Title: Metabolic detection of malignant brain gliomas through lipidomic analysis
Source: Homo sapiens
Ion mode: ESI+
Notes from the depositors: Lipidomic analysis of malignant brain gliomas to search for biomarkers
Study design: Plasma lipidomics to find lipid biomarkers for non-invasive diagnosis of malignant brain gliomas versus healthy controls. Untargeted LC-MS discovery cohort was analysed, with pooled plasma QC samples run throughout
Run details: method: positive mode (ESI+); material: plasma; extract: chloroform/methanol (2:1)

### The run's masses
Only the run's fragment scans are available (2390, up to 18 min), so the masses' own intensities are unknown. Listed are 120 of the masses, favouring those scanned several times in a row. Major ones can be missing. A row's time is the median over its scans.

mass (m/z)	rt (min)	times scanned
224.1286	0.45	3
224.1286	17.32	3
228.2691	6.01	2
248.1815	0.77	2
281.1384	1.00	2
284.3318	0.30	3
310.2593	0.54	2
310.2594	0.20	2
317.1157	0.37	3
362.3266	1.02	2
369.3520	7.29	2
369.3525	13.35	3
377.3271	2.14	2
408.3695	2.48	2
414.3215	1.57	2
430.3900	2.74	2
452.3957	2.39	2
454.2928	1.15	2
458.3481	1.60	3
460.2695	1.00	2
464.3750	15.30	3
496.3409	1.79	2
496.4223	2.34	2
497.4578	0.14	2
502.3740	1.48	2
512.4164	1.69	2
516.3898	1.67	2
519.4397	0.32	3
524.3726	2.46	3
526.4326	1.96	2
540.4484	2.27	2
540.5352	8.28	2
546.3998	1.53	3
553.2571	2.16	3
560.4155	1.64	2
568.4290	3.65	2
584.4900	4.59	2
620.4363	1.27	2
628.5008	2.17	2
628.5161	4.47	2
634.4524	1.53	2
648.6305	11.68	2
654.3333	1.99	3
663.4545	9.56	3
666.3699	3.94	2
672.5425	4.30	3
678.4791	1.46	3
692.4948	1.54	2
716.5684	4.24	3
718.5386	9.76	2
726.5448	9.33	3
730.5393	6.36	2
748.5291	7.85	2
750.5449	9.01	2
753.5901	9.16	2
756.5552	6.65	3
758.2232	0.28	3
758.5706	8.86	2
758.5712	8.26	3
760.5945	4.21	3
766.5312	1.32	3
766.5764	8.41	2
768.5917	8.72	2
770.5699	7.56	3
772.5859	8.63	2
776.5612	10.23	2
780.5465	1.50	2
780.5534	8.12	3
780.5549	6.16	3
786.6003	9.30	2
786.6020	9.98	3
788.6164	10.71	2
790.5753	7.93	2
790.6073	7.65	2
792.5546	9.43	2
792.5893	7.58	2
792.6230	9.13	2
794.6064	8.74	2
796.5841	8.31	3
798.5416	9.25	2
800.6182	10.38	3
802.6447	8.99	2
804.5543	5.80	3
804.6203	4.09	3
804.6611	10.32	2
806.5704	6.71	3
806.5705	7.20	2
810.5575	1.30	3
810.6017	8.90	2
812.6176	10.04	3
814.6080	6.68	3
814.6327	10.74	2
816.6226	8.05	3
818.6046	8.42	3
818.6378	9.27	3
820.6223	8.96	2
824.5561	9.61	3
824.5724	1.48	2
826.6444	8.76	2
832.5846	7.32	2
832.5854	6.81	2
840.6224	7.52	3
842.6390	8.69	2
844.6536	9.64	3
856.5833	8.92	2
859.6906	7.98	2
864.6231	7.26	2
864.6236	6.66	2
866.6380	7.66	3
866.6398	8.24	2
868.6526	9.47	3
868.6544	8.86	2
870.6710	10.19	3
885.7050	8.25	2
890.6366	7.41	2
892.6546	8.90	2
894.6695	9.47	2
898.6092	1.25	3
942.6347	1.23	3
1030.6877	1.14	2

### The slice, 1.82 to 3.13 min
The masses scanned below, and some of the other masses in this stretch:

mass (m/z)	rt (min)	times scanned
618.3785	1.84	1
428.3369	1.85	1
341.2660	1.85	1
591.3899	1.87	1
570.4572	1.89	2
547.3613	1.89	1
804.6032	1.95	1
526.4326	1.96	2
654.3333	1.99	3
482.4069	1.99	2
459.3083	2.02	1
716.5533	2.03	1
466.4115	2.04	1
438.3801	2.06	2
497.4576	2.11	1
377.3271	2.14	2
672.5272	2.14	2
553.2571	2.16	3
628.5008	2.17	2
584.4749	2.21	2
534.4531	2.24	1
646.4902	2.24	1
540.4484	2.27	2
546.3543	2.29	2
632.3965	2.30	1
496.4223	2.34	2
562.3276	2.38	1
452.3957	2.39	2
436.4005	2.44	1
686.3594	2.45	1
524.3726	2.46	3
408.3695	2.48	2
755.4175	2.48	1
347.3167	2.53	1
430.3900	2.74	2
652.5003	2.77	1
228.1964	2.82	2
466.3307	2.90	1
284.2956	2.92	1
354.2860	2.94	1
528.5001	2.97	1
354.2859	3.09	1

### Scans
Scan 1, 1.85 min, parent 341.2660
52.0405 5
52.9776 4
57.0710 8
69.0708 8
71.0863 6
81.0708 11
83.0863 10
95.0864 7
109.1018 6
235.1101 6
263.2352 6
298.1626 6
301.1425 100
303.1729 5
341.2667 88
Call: Fragments with one fitting formula: 109.1018 C8H13+, 95.0864 C7H11+, 83.0863 C6H11+, 81.0708 C6H9+, 71.0863 C5H11+, 69.0708 C5H9+.

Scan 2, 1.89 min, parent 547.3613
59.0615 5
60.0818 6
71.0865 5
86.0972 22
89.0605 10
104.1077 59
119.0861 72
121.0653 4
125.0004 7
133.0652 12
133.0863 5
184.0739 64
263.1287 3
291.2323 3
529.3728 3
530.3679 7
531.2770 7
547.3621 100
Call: Fragments with one fitting formula: 121.0653 C8H9O+, 119.0861 C9H11+, 104.1077 C5H14NO+, 89.0605 C4H9O2+, 86.0972 C5H12N+, 71.0865 C5H11+, 60.0818 C3H10N+. Possible markers: 104.1077 (choline).

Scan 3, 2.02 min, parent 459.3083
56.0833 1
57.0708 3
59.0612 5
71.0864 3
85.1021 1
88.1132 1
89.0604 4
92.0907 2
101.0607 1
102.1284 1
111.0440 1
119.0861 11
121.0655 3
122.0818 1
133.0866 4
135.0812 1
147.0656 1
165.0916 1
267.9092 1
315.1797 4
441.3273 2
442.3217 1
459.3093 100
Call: Fragments with one fitting formula: 135.0812 C9H11O+, 133.0866 C6H13O3+, 122.0818 C4H12NO3+, 121.0655 C8H9O+, 119.0861 C9H11+, 102.1284 C6H16N+, 101.0607 C5H9O2+, 89.0604 C4H9O2+, 88.1132 C5H14N+, 85.1021 C6H13+, 71.0864 C5H11+, 59.0612 C2H7N2+, 57.0708 C4H9+. Possible markers: 133.0866 (polyethylene glycol unit), 89.0604 (polyethylene glycol unit). Ranked ion formulas (unconfirmed): C23H43N2O7+ 0.14.

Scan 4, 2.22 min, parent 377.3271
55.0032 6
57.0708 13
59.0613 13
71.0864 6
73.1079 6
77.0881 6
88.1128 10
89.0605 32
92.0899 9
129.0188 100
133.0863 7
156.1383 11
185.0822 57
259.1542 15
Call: Ion C21H45O5+, likely [M+H]+ of C21H44O5; structure open.

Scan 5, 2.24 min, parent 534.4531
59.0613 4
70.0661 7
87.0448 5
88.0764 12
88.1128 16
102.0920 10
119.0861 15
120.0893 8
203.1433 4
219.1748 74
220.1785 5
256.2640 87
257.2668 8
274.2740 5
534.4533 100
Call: Ranked ion formulas (unconfirmed): C33H60NO4+ 0.89. Under C33H60NO4+: fragment formulas: 256.2640 C16H34NO+, 219.1748 C15H23O+, 203.1433 C14H19O+, 119.0861 C9H11+, 102.0920 C5H12NO+, 88.1128 C5H14N+, 88.0764 C4H10NO+, 87.0448 C4H7O2+, 70.0661 C4H8N+.

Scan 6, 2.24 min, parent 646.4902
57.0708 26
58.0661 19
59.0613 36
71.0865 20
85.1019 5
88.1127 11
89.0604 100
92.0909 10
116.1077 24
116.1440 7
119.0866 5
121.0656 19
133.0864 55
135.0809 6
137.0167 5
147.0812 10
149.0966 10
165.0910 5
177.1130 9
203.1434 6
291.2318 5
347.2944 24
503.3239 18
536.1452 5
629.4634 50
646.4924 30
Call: Fragments with one fitting formula: 121.0656 C8H9O+, 119.0866 C9H11+, 116.1440 C7H18N+, 116.1077 C6H14NO+, 89.0604 C4H9O2+, 88.1127 C5H14N+, 71.0865 C5H11+, 59.0613 C2H7N2+, 58.0661 C3H8N+, 57.0708 C4H9+. Possible markers: 89.0604 (polyethylene glycol unit).

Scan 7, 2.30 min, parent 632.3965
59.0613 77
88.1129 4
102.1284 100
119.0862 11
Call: Fragments with one fitting formula: 119.0862 C9H11+, 102.1284 C6H16N+, 59.0613 C2H7N2+. Ranked ion formulas (unconfirmed): C40H50N5O2+ 0.08.

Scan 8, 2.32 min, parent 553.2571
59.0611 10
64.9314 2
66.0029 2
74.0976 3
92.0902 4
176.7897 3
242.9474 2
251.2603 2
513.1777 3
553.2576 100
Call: Fragments with one fitting formula: 74.0976 C4H12N+, 59.0611 C2H7N2+.

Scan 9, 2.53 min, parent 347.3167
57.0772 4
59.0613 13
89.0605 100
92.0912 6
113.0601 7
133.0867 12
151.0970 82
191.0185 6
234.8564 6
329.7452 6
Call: Likely 2-[2-(2-tetradecoxyethoxy)ethoxy]ethanol, CCCCCCCCCCCCCCOCCOCCOCCO or a close isomer (C20H42O4, [M+H]+). (p = 0.72).
Peak assignments:
- m/z 113.0601 C6H9O2+
- m/z 151.0970 C6H15O4+

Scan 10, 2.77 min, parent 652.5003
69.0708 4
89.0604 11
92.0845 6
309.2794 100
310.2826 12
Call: Tentatively CCCCCCCCC=CCCCCCCCC(=O)OCCOCCOCCOCCOCCOCCOCCOCCO or a related isomer (C34H66O10, [M+NH4]+). (p = 0.57). Class: Fatty Acyls.
Peak assignments:
- m/z 69.0708 C5H9+
- m/z 309.2794 C20H37O2+

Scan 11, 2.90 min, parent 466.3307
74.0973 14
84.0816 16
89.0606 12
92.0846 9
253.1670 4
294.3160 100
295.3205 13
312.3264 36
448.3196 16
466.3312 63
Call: Ion C23H49NO6P+, likely [M+H]+ of C23H48NO6P; structure open. (p = 0.78). Class: Glycerophospholipids.
Ranked candidates for C23H48NO6P [M+H]+:
- CCCCCCCCC=CCCCCCCCCC(CN)OP(=O)(O)OCC(O)CO, p=0.04
- CCCCCCCCC=CCCCCCCCCNCCOP(=O)(O)OCC(O)CO (in silico), p=0.04
- other, p=0.92
Peak assignments:
- m/z 74.0973 C4H12N+
- m/z 84.0816 C5H10N+
- m/z 294.3160 C20H40N+
- m/z 448.3196 C23H47NO5P+ loss of H2O
- m/z 466.3312 precursor

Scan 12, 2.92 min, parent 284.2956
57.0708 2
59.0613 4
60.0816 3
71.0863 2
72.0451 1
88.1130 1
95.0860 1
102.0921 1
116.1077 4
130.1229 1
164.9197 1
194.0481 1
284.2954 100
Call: Ion C18H38NO+, likely [M+H]+ of C18H37NO; structure open. (p = 0.86).
Ranked candidates for C18H37NO [M+H]+:
- N,N-dimethylhexadecanamide, CCCCCCCCCCCCCCCC(=O)N(C)C, p=0.41
- other, p=0.59
Peak assignments:
- m/z 57.0708 C4H9+
- m/z 60.0816 C3H10N+
- m/z 71.0863 C5H11+
- m/z 72.0451 C3H6NO+
- m/z 88.1130 C5H14N+
- m/z 95.0860 C7H11+
- m/z 102.0921 C5H12NO+
- m/z 116.1077 C6H14NO+
- m/z 130.1229 C7H16NO+
- m/z 284.2954 precursor

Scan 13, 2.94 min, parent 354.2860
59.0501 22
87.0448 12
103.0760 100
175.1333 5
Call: Ion C17H40NO6+, likely [M+NH4]+ of C17H36O6; structure open. (p = 0.95). Class: Organooxygen compounds.
Ranked candidates for C17H36O6 [M+NH4]+:
- CCCCOCCOCCOCOCCOCCOCCCC, p=0.42
- other, p=0.58
Peak assignments:
- m/z 59.0501 C3H7O+
- m/z 87.0448 C4H7O2+
- m/z 103.0760 C5H11O2+
- m/z 175.1333 C9H19O3+

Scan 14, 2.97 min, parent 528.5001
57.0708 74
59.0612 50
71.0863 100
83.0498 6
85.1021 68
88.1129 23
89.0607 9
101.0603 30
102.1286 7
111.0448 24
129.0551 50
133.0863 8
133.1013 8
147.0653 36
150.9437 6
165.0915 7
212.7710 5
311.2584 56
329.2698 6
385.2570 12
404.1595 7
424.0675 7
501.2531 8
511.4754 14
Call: Ion formula C32H66NO4+; adduct and structure open. (p = 0.95).
Peak assignments:
- m/z 57.0708 C4H9+
- m/z 71.0863 C5H11+
- m/z 83.0498 C5H7O+
- m/z 85.1021 C6H13+
- m/z 101.0603 C5H9O2+
- m/z 111.0448 C6H7O2+
- m/z 129.0551 C6H9O3+
- m/z 133.1013 C10H13+
- m/z 147.0653 C6H11O4+
- m/z 165.0915 C10H13O2+
- m/z 329.2698 C19H37O4+
- m/z 511.4754 C32H63O4+ loss of NH3

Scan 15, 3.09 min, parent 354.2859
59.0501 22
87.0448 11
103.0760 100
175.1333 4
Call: Ion C17H40NO6+, likely [M+NH4]+ of C17H36O6; structure open. (p = 0.95).
Ranked candidates for C17H36O6 [M+NH4]+:
- CCCCOCCOCCOCOCCOCCOCCCC, p=0.42
- other, p=0.58
Peak assignments:
- m/z 59.0501 C3H7O+
- m/z 87.0448 C4H7O2+
- m/z 103.0760 C5H11O2+
- m/z 175.1333 C9H19O3+

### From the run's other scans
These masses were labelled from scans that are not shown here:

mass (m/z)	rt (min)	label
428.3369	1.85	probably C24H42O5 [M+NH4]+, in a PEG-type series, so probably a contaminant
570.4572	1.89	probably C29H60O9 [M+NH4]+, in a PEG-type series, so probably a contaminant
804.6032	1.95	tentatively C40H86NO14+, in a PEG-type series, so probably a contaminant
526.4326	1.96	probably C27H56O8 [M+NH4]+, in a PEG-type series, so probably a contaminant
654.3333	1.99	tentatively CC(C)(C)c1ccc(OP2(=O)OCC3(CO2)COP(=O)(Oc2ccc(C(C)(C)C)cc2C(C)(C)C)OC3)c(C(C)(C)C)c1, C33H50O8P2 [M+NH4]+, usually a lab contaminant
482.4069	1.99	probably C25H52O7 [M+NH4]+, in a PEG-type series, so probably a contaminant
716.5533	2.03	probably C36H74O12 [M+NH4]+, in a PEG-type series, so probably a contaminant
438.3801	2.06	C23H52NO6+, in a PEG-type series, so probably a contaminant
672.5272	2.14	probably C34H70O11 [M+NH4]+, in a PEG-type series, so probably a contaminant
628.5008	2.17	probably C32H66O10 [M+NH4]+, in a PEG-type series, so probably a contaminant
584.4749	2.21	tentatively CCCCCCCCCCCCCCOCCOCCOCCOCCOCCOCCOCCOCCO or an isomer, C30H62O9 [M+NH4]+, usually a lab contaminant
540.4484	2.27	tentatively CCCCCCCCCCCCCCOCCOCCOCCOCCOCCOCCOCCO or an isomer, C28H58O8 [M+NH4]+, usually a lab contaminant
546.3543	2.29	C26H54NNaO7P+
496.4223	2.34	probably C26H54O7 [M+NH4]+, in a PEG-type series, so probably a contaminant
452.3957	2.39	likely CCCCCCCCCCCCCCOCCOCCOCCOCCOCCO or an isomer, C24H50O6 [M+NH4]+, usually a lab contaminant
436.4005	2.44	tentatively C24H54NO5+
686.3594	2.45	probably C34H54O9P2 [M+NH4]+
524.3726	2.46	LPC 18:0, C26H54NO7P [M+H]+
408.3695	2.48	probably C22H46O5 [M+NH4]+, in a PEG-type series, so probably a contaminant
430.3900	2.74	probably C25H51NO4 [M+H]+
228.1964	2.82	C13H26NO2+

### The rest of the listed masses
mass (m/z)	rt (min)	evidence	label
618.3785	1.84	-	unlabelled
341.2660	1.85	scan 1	unlabelled
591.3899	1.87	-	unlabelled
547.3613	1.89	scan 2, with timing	probably [M+K]+ of the molecule that gives 526.4326 (C27H56O8), in a PEG-type series, so probably a contaminant
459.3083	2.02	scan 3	unlabelled
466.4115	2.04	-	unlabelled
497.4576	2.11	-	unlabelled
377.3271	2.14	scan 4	probably C21H44O5 [M+H]+
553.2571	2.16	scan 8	unlabelled
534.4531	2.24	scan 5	unlabelled
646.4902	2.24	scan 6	unlabelled
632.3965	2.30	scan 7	unlabelled
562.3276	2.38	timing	probably [M+K]+ of the molecule that gives 524.3726 (LPC 18:0)
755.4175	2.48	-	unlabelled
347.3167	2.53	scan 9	likely 2-[2-(2-tetradecoxyethoxy)ethoxy]ethanol or an isomer, C20H42O4 [M+H]+, usually a lab contaminant
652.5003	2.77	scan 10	tentatively CCCCCCCCC=CCCCCCCCC(=O)OCCOCCOCCOCCOCCOCCOCCOCCO or an isomer, C34H66O10 [M+NH4]+, usually a lab contaminant
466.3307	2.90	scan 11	probably C23H48NO6P [M+H]+
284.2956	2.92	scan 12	probably C18H37NO [M+H]+
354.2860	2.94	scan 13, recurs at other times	probably C17H36O6 [M+NH4]+ (perhaps background, or a peak's tail)
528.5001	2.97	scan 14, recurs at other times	C32H66NO4+ (perhaps background, or a peak's tail)
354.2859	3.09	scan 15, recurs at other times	probably C17H36O6 [M+NH4]+ (perhaps background, or a peak's tail)

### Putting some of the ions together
- At 1.96 min, 2 masses probably come from one molecule, C27H56O8, in a PEG-type series, so probably a contaminant: 526.4326 [M+NH4]+ and 547.3613 [M+K]+.
- At 2.46 min, 2 masses probably come from one molecule, LPC 18:0 (C26H54NO7P): 524.3726 [M+H]+ and 562.3276 [M+K]+.